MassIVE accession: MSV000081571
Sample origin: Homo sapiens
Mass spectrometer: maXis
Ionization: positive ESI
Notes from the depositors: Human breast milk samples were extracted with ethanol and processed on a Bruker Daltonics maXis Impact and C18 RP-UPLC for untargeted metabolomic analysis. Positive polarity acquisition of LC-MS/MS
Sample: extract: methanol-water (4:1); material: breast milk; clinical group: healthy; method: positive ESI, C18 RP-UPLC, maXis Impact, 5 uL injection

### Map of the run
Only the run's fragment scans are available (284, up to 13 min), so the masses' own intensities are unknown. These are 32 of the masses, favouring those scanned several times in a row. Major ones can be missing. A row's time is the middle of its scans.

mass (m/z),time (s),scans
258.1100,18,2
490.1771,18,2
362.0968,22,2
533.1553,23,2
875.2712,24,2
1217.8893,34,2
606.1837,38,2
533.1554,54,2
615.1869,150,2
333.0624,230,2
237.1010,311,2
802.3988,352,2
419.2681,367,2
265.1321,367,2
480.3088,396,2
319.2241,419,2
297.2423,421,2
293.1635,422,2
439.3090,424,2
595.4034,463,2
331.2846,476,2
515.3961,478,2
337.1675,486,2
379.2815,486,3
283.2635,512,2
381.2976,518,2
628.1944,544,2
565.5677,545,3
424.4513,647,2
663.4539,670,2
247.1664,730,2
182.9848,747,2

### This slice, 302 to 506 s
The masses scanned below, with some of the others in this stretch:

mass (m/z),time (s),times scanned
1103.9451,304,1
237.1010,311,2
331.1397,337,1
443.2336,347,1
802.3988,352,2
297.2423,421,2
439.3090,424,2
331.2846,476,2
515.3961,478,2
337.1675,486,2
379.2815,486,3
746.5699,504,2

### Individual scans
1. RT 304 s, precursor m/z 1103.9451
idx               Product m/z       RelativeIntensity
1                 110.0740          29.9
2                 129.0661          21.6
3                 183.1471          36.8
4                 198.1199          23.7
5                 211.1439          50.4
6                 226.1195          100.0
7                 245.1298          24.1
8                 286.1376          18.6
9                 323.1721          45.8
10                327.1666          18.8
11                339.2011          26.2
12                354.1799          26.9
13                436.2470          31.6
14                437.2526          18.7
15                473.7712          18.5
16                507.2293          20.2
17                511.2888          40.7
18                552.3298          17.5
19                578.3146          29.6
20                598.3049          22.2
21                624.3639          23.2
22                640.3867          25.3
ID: Small ions: 129.0661 C5H9N2O2+.

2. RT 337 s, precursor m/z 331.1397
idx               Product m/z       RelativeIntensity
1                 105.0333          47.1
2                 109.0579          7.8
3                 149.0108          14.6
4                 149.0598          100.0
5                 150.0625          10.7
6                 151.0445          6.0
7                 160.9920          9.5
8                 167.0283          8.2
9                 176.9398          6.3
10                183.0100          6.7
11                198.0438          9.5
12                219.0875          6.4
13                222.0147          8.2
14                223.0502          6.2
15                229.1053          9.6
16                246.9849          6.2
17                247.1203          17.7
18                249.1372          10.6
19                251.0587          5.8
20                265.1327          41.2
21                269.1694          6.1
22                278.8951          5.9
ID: Ion C16H19N4O4+, likely [M+H]+ of C16H18N4O4; structure open. Confidence 0.75.
Peak formulas, by exact mass: 105.0333 C7H5O+; 149.0598 C9H9O2+; 219.0875 C10H11N4O2+; 223.0502 C13H7N2O2+; 247.1203 C14H17NO3+•; 249.1372 C14H19NO3+•

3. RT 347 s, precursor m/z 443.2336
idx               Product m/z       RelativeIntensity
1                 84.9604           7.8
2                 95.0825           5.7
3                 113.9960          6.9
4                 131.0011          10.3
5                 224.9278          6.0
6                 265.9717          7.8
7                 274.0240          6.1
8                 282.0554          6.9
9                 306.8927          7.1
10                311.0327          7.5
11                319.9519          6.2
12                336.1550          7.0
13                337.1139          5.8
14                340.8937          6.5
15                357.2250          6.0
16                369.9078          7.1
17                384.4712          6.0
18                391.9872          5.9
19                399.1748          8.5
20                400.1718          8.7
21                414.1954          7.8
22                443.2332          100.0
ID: Ion formula probably C28H31N2O3+.

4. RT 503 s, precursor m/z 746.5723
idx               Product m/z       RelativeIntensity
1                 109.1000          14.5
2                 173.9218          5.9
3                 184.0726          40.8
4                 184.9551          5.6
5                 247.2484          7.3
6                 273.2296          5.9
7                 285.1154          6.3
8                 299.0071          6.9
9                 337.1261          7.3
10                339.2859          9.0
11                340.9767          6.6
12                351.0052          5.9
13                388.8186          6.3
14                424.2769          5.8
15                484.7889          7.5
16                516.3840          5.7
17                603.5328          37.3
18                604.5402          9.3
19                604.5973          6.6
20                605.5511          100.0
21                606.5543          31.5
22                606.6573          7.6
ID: Ion formula probably C41H81NO8P+. Confidence 0.86. Class: Glycerophospholipids.
Peak formulas, by exact mass: 184.0726 C5H15NO4P+; 603.5328 C39H71O4+; 604.5402 C35H75NO4P+; 605.5511 C39H73O4+

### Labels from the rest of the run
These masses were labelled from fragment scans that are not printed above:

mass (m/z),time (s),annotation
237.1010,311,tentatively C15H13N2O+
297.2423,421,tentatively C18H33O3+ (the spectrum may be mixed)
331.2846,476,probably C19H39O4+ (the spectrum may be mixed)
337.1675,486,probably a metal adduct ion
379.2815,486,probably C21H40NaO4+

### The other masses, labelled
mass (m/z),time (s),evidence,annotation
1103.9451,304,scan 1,no label
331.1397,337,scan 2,probably C16H18N4O4 [M+H]+
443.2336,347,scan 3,tentatively C28H31N2O3+
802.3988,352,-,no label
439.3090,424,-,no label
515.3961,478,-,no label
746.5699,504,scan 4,tentatively C41H81NO8P+